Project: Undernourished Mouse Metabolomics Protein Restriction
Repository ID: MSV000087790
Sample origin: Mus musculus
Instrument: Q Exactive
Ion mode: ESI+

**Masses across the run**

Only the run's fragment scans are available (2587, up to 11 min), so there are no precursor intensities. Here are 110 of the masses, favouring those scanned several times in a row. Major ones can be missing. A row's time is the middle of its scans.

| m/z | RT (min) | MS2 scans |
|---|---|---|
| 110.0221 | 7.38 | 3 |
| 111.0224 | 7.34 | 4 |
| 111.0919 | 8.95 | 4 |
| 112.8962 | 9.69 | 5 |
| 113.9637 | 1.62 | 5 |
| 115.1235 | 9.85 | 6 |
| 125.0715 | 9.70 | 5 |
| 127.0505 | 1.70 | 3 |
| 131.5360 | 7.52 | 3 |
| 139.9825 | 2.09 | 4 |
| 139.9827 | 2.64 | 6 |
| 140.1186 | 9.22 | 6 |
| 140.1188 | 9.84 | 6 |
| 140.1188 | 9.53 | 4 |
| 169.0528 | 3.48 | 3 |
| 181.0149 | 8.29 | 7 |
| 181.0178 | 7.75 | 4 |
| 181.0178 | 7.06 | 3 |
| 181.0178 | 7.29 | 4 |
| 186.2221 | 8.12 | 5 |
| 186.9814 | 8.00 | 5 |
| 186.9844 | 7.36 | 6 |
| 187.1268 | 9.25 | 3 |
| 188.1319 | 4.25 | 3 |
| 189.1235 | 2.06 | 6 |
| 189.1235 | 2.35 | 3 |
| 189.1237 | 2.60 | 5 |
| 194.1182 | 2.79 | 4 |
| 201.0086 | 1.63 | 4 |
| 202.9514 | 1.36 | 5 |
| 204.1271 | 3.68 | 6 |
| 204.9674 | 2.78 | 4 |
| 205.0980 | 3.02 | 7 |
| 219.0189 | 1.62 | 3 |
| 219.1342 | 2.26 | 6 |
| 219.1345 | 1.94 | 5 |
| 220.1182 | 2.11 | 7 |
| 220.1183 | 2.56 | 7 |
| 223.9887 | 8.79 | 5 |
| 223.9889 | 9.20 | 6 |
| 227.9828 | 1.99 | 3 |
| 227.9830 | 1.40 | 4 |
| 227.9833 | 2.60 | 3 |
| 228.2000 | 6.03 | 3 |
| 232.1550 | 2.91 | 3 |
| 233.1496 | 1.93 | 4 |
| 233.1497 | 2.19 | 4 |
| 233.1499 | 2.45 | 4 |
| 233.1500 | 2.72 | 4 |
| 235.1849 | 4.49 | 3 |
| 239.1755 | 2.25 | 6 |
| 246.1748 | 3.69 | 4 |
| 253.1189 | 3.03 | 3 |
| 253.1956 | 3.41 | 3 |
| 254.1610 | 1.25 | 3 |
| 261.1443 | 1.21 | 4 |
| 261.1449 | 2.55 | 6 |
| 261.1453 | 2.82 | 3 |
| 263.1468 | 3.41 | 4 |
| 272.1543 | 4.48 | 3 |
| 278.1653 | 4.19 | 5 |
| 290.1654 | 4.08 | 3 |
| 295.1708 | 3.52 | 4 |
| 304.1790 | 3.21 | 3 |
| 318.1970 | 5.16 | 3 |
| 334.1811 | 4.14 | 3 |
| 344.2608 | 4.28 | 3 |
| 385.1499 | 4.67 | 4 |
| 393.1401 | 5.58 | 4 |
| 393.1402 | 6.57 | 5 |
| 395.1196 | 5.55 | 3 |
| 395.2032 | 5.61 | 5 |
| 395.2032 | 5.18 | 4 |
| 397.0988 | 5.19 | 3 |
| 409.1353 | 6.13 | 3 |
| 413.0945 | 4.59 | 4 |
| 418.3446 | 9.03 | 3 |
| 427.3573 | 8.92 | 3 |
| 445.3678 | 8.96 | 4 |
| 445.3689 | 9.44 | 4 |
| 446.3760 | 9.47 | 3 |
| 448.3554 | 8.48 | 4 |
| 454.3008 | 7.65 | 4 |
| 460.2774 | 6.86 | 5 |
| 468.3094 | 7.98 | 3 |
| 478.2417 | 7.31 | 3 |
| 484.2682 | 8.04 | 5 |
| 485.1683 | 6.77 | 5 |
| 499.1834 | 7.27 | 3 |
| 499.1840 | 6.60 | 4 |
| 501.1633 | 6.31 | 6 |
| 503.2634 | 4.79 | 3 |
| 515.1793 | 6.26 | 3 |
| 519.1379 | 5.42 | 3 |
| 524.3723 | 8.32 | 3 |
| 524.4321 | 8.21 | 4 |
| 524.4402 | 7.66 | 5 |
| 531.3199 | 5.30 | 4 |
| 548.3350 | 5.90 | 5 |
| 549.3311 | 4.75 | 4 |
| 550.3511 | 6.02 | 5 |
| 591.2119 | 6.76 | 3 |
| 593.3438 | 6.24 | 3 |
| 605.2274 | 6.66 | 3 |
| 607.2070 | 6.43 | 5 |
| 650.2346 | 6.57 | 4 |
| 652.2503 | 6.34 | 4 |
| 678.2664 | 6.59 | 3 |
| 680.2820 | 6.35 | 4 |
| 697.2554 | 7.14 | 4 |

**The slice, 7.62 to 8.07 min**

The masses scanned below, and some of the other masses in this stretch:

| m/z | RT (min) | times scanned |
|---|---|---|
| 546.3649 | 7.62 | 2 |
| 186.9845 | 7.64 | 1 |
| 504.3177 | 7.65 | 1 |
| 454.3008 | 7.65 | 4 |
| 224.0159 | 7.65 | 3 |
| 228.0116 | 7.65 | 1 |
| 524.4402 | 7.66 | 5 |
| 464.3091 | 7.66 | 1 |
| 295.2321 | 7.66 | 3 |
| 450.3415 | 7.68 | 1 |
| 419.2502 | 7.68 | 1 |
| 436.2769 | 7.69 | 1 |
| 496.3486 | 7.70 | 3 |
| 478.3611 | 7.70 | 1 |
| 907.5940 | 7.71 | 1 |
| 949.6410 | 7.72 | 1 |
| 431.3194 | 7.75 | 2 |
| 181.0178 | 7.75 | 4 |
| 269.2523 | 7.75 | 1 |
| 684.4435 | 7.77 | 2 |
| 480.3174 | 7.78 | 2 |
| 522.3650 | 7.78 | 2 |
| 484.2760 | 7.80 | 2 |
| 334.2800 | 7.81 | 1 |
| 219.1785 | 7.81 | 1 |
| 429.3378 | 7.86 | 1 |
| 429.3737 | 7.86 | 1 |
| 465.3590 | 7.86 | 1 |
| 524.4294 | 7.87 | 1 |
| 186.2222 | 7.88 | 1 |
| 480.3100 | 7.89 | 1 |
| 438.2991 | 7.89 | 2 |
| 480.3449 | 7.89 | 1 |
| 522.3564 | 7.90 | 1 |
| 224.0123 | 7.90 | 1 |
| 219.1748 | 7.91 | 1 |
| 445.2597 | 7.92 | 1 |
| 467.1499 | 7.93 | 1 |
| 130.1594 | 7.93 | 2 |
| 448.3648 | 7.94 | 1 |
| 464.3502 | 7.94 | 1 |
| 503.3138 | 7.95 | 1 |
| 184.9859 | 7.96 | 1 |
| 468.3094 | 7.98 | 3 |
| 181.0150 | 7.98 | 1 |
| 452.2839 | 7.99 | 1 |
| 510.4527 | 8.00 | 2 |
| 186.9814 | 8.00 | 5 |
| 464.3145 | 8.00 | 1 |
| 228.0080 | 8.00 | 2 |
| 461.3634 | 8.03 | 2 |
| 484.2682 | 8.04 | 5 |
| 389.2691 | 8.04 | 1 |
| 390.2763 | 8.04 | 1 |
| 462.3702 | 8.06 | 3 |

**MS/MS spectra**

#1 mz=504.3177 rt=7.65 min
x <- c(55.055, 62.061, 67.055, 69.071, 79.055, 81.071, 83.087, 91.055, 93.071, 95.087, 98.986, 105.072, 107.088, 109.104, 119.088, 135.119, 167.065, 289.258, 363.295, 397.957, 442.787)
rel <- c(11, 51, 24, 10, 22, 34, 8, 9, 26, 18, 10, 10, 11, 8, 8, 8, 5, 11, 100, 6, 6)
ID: Precursor loses C2H8NO4P to 363.295. Small ions: 93.071 C7H9+, 83.087 C6H11+, 81.071 C6H9+, 79.055 C6H7+, 69.071 C5H9+, 67.055 C5H7+, 62.061 C2H8NO+, 55.055 C4H7+. No formula scored well. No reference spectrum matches.

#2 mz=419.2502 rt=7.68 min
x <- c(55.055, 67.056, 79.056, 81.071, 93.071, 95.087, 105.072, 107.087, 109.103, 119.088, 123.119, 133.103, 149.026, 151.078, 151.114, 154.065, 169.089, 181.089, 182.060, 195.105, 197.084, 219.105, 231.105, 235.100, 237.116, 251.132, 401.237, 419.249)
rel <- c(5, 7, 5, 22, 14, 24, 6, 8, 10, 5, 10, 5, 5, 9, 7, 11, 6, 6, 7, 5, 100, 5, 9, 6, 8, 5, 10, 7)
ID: Level 4: C27H31FN2O | [M+H]+.
Peaks:
  55.055 C4H7+
  67.056 C5H7+
  81.071 C6H9+
  93.071 C4H10FO+
  105.072 C5H10FO+
  107.087 C5H12FO+
  119.088 C6H12FO+
  133.103 C7H14FO+
  182.060 C12H8NO+
  401.237 C27H30FN2+ loss of H2O
  419.249 C27H32FN2O+ (precursor)

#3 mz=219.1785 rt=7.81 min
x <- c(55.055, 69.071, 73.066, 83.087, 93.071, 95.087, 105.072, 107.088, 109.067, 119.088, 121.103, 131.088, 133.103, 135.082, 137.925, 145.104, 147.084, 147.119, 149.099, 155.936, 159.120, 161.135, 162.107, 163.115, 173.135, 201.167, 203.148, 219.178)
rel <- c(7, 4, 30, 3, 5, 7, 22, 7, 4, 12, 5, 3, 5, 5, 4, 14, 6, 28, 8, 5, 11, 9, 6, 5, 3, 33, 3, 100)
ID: Ion formula probably C12H27OS+.
Peaks:
  55.055 C4H7+
  69.071 C5H9+
  73.066 C4H9O+
  119.088 C6H15S+
  131.088 C7H15S+ loss of C5H12O
  133.103 C7H17S+ loss of C5H10O
  135.082 C6H15OS+ loss of C6H12
  145.104 C8H17S+ loss of C4H10O
  147.084 C7H15OS+ loss of C5H12
  147.119 C8H19S+ loss of C4H8O
  149.099 C7H17OS+ loss of C5H10
  159.120 C9H19S+ loss of C3H8O
  161.135 C9H21S+ loss of C3H6O
  163.115 C8H19OS+ loss of C4H8
  173.135 C10H21S+ loss of C2H6O
  201.167 C12H25S+ loss of H2O
  203.148 C11H23OS+ loss of CH4
  219.178 C12H27OS+ (precursor)

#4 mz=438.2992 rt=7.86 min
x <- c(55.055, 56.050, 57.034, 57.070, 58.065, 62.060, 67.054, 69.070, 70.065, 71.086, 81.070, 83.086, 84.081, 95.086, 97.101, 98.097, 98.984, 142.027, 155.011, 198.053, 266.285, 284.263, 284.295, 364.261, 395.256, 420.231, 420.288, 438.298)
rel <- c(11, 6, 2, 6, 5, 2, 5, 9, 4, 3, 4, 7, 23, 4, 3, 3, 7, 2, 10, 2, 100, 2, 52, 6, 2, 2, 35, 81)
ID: Tentative: LPE O-16:1 (C21H44NO6P, [M+H]+). Double-bond position and branching are not determined.
Peaks:
  81.070 C6H9+
  83.086 C6H11+
  84.081 C5H10N+
  95.086 C7H11+
  97.101 C7H13+
  98.097 C6H12N+
  98.984 H4O4P+
  142.027 C2H9NO4P+
  155.011 C3H8O5P+
  198.053 C5H13NO5P+
  266.285 C18H36N+
  284.295 C18H38NO+
  364.261 C18H39NO4P+ loss of C3H6O2
  420.288 C21H43NO5P+ loss of H2O
  438.298 C21H45NO6P+ (precursor)

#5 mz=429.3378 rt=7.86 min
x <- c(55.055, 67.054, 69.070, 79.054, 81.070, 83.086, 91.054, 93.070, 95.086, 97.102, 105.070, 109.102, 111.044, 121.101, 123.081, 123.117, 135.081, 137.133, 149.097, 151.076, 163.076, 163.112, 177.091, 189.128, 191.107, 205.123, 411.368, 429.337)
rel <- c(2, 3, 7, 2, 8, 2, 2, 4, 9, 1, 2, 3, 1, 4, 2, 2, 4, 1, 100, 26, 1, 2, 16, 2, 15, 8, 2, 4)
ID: Ion formula C28H45O3+; adduct and structure open. Likely class: Prenol lipids.
Ranked candidates for C28H44O3 [M+H]+:
  6% CC(C)=CCCC(C)=CCCC(C)=CCCC(C)(O)CCc1c(C)c(O)cc(C)c1O
  5% CC(C)=CCCC(C)=CCCC(C)=CCCC(C)(O)CCc1cc(O)c(C)c(C)c1O
  3% CC(=CCCC1(C)CCc2cc(O)c(C)c(C)c2O1)CCC=C(C)CCCC(C)CO (in silico)
  86% none of these
Peaks:
  69.070 C5H9+
  81.070 C6H9+
  95.086 C7H11+
  121.101 C9H13+
  149.097 C10H13O+
  151.076 C9H11O2+
  177.091 C11H13O2+
  191.107 C12H15O2+
  205.123 C13H17O2+
  429.337 C28H45O3+ (precursor)

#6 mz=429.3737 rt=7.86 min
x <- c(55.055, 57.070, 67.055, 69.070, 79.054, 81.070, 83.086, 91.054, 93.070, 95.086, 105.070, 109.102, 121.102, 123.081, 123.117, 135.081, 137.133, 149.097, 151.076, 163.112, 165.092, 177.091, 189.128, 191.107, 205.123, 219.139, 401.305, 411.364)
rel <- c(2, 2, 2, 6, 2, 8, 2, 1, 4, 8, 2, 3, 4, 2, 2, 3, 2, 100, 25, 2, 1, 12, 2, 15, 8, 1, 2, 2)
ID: Ion formula C29H49O2+; adduct and structure open.
Peaks:
  69.070 C5H9+
  81.070 C6H9+
  95.086 C7H11+
  121.102 C9H13+
  149.097 C10H13O+
  151.076 C9H11O2+
  177.091 C11H13O2+
  191.107 C12H15O2+
  205.123 C13H17O2+

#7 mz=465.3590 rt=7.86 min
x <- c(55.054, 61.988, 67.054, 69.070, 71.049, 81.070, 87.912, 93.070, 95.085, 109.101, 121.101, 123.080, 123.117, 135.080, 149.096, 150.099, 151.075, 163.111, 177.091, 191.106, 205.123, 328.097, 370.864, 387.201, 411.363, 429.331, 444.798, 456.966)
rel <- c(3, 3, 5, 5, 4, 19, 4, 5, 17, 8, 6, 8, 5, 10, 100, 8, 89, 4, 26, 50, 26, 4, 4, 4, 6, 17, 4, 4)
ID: Ion C28H49O5+, likely [M+H]+ of C28H48O5; structure open. Likely class: Prenol lipids.
Ranked candidates for C28H48O5 [M+H]+:
  13% Cc1c(O)cc2c(c1C)OC(C)(CCCC(C)CCCC(C)(O)CCC(O)C(C)(C)O)CC2 (in silico)
  3% Cc1cc(O)c(C)c(CCC(C)(O)CCCC(C)CCCC(C)CCCC(C)C(=O)O)c1O (in silico)
  84% none of these
Peaks:
  67.054 C5H7+
  69.070 C5H9+
  71.049 C4H7O+
  81.070 C6H9+
  93.070 C7H9+
  95.085 C7H11+
  109.101 C8H13+
  121.101 C9H13+
  123.080 C8H11O+
  123.117 C9H15+
  135.080 C9H11O+
  149.096 C10H13O+
  151.075 C9H11O2+
  177.091 C11H13O2+
  191.106 C12H15O2+
  205.123 C13H17O2+

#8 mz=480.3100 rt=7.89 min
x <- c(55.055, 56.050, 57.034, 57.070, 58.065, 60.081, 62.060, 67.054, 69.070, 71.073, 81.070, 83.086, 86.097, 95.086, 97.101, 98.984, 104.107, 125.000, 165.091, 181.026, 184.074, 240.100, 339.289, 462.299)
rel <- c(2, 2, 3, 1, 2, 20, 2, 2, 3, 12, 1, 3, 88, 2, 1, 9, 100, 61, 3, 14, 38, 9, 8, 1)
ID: Ion formula C23H47NO7P+; adduct and structure open. Likely class: Glycerophospholipids.
Peaks:
  60.081 C3H10N+
  86.097 C5H12N+
  98.984 H4O4P+
  104.107 C5H14NO+
  125.000 C2H6O4P+
  181.026 C5H10O5P+
  184.074 C5H15NO4P+
  240.100 C8H19NO5P+
  339.289 C21H39O3+

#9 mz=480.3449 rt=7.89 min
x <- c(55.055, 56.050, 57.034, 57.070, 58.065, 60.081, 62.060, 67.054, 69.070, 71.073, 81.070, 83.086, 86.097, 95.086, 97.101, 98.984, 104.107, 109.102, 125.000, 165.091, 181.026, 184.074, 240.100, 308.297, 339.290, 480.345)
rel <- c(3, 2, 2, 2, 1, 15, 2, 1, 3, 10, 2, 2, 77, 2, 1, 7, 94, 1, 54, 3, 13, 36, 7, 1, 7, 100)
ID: Ion formula C24H51NO6P+; adduct and structure open. Likely class: Glycerophospholipids.
Peaks:
  60.081 C3H10N+
  86.097 C5H12N+
  98.984 H4O4P+
  104.107 C5H14NO+
  125.000 C2H6O4P+
  181.026 C5H10O5P+
  184.074 C5H15NO4P+
  240.100 C8H19NO5P+
  339.290 C21H39O3+
  480.345 C24H51NO6P+ (precursor)

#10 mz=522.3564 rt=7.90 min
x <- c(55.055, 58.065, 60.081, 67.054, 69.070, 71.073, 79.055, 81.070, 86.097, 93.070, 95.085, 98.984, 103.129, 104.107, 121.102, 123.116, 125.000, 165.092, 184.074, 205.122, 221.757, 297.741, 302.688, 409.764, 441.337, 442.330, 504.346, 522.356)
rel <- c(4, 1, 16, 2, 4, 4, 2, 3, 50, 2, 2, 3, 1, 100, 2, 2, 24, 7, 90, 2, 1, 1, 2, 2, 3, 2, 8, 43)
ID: Fragments are those of a lysophosphatidylcholine. Mass fits LPC 18:1, C26H52NO7P, as [M+H]+. Double-bond position and branching are not determined.
Peaks:
  60.081 C3H10N+
  69.070 C5H9+
  86.097 C5H12N+
  104.107 C5H14NO+
  125.000 C2H6O4P+
  165.092 C10H13O2+
  184.074 C5H15NO4P+
  504.346 C26H51NO6P+ loss of H2O
  522.356 C26H53NO7P+ (precursor)

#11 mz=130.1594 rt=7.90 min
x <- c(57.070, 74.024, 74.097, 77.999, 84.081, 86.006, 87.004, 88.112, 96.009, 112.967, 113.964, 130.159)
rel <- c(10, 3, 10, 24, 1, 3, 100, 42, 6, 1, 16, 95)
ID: Ion formula C8H20N+; adduct and structure open. Possibly formed in the source. Much of the strong signal is not assigned to this ion.

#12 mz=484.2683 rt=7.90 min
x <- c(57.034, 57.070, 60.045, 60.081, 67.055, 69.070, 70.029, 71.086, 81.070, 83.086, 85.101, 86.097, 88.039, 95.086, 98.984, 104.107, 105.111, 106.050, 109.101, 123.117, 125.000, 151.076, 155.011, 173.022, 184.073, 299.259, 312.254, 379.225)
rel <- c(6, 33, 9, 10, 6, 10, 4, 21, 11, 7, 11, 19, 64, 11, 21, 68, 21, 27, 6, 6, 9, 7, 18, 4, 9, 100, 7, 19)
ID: Likely the lipid LPS 15:0 (C21H42NO9P, [M+H]+).
Peaks:
  57.034 C3H5O+
  57.070 C4H9+
  60.045 C2H6NO+
  60.081 C3H10N+
  67.055 C5H7+
  69.070 C5H9+
  70.029 C3H4NO+
  71.086 C5H11+
  81.070 C6H9+
  83.086 C6H11+
  85.101 C6H13+
  86.097 C5H12N+
  88.039 C3H6NO2+
  95.086 C7H11+
  98.984 H4O4P+
  104.107 C5H14NO+
  106.050 C3H8NO3+
  109.101 C8H13+
  123.117 C9H15+
  125.000 C2H6O4P+
  151.076 C9H11O2+
  155.011 C3H8O5P+
  173.022 C3H10O6P+
  184.073 C5H15NO4P+
  299.259 C18H35O3+
  312.254 C18H34NO3+
  379.225 C18H36O6P+

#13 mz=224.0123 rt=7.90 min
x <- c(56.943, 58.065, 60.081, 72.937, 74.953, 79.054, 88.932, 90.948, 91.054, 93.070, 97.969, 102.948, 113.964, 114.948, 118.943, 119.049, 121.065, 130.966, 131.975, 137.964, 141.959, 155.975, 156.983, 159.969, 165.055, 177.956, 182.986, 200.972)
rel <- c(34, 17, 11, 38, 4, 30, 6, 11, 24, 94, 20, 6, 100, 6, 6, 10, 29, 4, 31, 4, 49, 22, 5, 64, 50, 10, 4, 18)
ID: Reads as inorganic or metal-containing ion.

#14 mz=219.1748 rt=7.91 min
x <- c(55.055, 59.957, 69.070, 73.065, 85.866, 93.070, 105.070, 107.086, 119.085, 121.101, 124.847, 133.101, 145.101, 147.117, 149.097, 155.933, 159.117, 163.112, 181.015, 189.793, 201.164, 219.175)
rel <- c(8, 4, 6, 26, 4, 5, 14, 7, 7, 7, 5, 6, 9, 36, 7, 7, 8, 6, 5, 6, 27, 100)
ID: Ion formula C15H23O+; adduct and structure open.
Peaks:
  55.055 C4H7+
  69.070 C5H9+
  73.065 C4H9O+
  93.070 C7H9+
  105.070 C8H9+
  107.086 C8H11+
  119.085 C9H11+
  121.101 C9H13+ loss of C6H10O
  133.101 C10H13+ loss of C5H10O
  145.101 C11H13+ loss of C4H10O
  147.117 C11H15+ loss of C4H8O
  149.097 C10H13O+ loss of C5H10
  159.117 C12H15+ loss of C3H8O
  163.112 C11H15O+ loss of C4H8
  201.164 C15H21+ loss of H2O
  219.175 C15H23O+ (precursor)

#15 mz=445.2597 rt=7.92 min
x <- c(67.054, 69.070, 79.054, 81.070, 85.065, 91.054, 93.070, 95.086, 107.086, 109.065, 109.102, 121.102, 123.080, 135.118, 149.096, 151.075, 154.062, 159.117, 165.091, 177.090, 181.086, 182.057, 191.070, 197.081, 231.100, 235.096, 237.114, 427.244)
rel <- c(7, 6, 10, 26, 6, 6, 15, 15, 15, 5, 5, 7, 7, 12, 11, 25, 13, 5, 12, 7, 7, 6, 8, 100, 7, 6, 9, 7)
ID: Ion formula C26H37O6+; adduct and structure open.
Peaks:
  67.054 C5H7+
  69.070 C5H9+
  79.054 C6H7+
  81.070 C6H9+
  85.065 C5H9O+
  91.054 C7H7+
  93.070 C7H9+
  95.086 C7H11+
  107.086 C8H11+
  109.065 C7H9O+
  109.102 C8H13+
  121.102 C9H13+
  123.080 C8H11O+
  135.118 C10H15+
  149.096 C10H13O+
  151.075 C9H11O2+
  159.117 C12H15+
  165.091 C10H13O2+
  177.090 C11H13O2+
  181.086 C10H13O3+
  191.070 C11H11O3+
  197.081 C10H13O4+
  231.100 C14H15O3+
  235.096 C13H15O4+
  237.114 C13H17O4+
  427.244 C26H35O5+ loss of H2O

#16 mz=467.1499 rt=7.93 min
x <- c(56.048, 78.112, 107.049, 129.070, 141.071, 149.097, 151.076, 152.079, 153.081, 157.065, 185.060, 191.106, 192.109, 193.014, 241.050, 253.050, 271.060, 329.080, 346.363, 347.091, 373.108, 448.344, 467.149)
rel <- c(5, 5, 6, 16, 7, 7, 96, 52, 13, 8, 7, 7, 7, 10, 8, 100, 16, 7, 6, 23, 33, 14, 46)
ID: Small ions: 141.071 C11H9+, 129.070 C10H9+. No formula scored well. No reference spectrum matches.

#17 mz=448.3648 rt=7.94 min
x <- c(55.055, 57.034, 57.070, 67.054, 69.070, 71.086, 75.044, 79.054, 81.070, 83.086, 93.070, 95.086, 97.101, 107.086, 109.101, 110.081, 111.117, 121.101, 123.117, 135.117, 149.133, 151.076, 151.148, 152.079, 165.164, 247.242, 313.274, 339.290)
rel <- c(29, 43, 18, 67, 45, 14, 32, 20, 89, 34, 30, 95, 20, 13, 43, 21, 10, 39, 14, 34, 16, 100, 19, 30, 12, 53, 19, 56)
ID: Tentatively Diglyceryl monooleate, CCCCCCCCC=CCCCCCCCC(=O)OCC(O)COCC(O)CO or a related isomer (C24H46O6, [M+NH4]+). Likely class: Glycerolipids.
Ranked candidates for C24H46O6 [M+NH4]+:
  28% Diglyceryl monooleate, CCCCCCCCC=CCCCCCCCC(=O)OCC(O)COCC(O)CO
  9% [2-(2,3-dihydroxypropoxy)-3-hydroxypropyl] octadec-9-enoate, CCCCCCCCC=CCCCCCCCC(=O)OCC(CO)OCC(O)CO
  6% CCCCCCCCC=CCCCCCCCC(=O)OC(CO)COCC(O)CO
  57% none of these
Peaks:
  55.055 C4H7+
  57.034 C3H5O+
  57.070 C4H9+
  67.054 C5H7+
  69.070 C5H9+
  71.086 C5H11+
  75.044 C3H7O2+
  79.054 C6H7+
  81.070 C6H9+
  83.086 C6H11+
  93.070 C7H9+
  95.086 C7H11+
  97.101 C7H13+
  107.086 C8H11+
  109.101 C8H13+
  111.117 C8H15+
  121.101 C9H13+
  123.117 C9H15+
  135.117 C10H15+
  149.133 C11H17+
  151.076 C9H11O2+
  151.148 C11H19+
  165.164 C12H21+
  313.274 C19H37O3+
  339.290 C21H39O3+

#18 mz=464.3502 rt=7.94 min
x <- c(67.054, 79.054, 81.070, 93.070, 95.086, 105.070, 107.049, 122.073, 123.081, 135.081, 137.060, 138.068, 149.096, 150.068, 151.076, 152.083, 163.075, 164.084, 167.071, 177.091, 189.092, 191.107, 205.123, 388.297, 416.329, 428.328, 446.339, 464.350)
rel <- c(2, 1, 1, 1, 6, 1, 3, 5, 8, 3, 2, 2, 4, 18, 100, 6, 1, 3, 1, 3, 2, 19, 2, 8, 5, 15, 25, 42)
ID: Precursor loses H2O to 446.339, 2 H2O to 428.328. Candidate ion formulas, none certain: C31H46NO2+, score 0.54; C26H46N3O4+, score 0.25; C24H51NO5P+, score 0.19. If C31H46NO2+: peaks explained: 446.339 C31H44NO+, 428.328 C31H42N+, 416.329 C30H42N+, 388.297 C28H38N+, 191.107 C12H15O2+, 151.076 C9H11O2+, 149.096 C10H13O+, 123.081 C8H11O+, 95.086 C7H11+. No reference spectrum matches.

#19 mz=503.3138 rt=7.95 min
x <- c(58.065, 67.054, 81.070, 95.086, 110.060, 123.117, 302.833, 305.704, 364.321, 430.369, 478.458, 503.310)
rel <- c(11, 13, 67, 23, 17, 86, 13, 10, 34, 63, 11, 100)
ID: Ion formula probably C28H48KO5+. This ion alone may not settle the call.
Peaks:
  67.054 C5H7+
  81.070 C6H9+
  95.086 C7H11+
  123.117 C9H15+
  503.310 C28H48KO5+ (precursor)

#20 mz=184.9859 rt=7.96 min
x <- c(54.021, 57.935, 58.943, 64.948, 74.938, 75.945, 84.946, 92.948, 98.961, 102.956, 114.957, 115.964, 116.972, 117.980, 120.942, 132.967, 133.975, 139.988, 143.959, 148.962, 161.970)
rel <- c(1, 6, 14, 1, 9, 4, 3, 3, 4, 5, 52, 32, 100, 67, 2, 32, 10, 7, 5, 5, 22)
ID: Reads as inorganic or metal-containing ion.

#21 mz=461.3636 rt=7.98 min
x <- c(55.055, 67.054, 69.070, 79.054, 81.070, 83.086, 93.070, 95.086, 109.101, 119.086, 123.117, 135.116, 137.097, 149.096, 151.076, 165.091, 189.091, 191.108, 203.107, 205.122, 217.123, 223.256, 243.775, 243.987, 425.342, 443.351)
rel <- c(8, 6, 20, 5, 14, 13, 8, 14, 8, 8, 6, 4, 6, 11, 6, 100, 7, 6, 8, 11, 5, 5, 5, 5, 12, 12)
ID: Ion formula C29H49O4+; adduct and structure open. Likely class: Prenol lipids.
Peaks:
  55.055 C4H7+
  67.054 C5H7+
  69.070 C5H9+
  79.054 C6H7+
  81.070 C6H9+
  83.086 C6H11+
  93.070 C7H9+
  95.086 C7H11+
  109.101 C8H13+
  119.086 C9H11+
  123.117 C9H15+
  135.116 C10H15+
  137.097 C9H13O+
  149.096 C10H13O+
  151.076 C9H11O2+
  165.091 C10H13O2+
  189.091 C12H13O2+
  191.108 C12H15O2+
  203.107 C13H15O2+
  205.122 C13H17O2+
  217.123 C14H17O2+
  425.342 C29H45O2+ loss of 2 H2O
  443.351 C29H47O3+ loss of H2O

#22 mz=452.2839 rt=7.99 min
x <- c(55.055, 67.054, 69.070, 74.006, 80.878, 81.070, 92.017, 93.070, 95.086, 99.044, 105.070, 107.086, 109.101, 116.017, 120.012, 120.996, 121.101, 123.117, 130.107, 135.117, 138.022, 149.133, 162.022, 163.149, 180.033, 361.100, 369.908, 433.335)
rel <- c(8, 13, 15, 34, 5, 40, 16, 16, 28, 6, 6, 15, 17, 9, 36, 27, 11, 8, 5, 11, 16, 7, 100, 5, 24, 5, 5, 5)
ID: Tentatively CC(=O)NC(CS(=O)CC=C(C)CCC=C(C)CCC=C(C)CCC=C(C)C)C(=O)O (C25H41NO4S, [M+H]+).
Ranked candidates for C25H41NO4S [M+H]+:
  52% CC(=O)NC(CS(=O)CC=C(C)CCC=C(C)CCC=C(C)CCC=C(C)C)C(=O)O
  48% none of these
Peaks:
  55.055 C4H7+
  67.054 C5H7+
  69.070 C5H9+
  74.006 C2H4NS+
  81.070 C6H9+
  92.017 C2H6NOS+
  93.070 C7H9+
  95.086 C7H11+
  99.044 C5H7O2+
  105.070 C8H9+
  107.086 C8H11+
  109.101 C8H13+
  116.017 C4H6NOS+
  120.012 C3H6NO2S+
  120.996 C3H5O3S+
  121.101 C9H13+
  123.117 C9H15+
  135.117 C10H15+
  138.022 C3H8NO3S+
  149.133 C11H17+
  162.022 C5H8NO3S+
  163.149 C12H19+
  180.033 C5H10NO4S+

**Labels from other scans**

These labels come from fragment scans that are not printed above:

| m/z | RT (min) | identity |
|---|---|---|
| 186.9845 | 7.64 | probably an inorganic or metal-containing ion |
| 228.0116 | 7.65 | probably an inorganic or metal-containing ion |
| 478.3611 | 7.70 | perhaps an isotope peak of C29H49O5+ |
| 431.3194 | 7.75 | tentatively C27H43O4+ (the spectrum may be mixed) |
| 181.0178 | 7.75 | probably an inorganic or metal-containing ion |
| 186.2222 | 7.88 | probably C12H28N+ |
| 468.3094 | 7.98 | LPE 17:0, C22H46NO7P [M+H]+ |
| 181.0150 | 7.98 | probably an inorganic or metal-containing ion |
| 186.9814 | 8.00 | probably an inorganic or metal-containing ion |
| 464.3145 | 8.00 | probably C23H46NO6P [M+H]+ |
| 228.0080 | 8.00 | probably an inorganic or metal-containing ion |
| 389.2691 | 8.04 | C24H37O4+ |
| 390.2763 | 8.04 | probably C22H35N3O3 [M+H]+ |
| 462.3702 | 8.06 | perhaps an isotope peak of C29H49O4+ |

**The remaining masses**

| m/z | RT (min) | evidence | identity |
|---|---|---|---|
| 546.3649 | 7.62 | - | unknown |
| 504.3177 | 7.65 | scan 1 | unknown |
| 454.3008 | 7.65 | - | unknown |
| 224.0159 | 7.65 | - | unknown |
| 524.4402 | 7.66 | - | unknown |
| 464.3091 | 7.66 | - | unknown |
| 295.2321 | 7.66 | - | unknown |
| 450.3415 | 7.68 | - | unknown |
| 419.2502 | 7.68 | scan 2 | probably C27H31FN2O [M+H]+ |
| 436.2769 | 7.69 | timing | probably [M+NH4]+ of the molecule that gives 419.2502 (C27H31FN2O) |
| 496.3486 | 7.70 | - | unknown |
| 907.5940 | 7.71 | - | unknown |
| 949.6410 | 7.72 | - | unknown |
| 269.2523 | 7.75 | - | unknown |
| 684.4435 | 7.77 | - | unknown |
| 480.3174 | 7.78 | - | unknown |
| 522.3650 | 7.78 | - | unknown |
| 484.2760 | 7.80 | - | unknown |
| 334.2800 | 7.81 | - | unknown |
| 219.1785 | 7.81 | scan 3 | tentatively C12H27OS+ |
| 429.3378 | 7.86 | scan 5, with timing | probably [M+H-2H2O]+ of the molecule that gives 465.3590 (C28H48O5) |
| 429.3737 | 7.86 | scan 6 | C29H49O2+ |
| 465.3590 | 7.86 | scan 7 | probably C28H48O5 [M+H]+ |
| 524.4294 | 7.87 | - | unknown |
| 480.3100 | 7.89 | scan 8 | C23H47NO7P+ |
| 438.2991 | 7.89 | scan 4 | tentatively LPE O-16:1 or an isomer, C21H44NO6P [M+H]+ |
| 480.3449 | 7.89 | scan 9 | C24H51NO6P+ |
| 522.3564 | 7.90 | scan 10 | LPC 18:1, C26H52NO7P [M+H]+ |
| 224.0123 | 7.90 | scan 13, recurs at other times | probably an inorganic or metal-containing ion (perhaps background, or a peak's tail) |
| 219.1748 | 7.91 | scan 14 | C15H23O+ |
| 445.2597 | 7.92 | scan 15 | C26H37O6+ |
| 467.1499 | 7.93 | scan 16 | unknown |
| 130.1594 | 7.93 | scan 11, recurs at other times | probably C8H20N+ (the spectrum may be mixed) (perhaps background, or a peak's tail) |
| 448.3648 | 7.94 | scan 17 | tentatively Diglyceryl monooleate or an isomer, C24H46O6 [M+NH4]+ |
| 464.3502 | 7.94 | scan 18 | unknown |
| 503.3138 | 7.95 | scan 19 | tentatively C28H48KO5+ |
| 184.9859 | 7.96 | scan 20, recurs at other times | probably an inorganic or metal-containing ion (perhaps background, or a peak's tail) |
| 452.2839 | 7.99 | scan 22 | tentatively CC(=O)NC(CS(=O)CC=C(C)CCC=C(C)CCC=C(C)CCC=C(C)C)C(=O)O, C25H41NO4S [M+H]+ |
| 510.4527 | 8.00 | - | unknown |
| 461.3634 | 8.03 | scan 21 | C29H49O4+ |
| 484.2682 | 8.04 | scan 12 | likely LPS 15:0, C21H42NO9P [M+H]+ |

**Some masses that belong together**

- At 7.68 min, 2 masses probably come from one molecule, C27H31FN2O: 419.2502 [M+H]+ and 436.2769 [M+NH4]+.
- At 7.86 min, 2 masses probably come from one molecule, C28H48O5: 465.3590 [M+H]+ and 429.3378 [M+H-2H2O]+.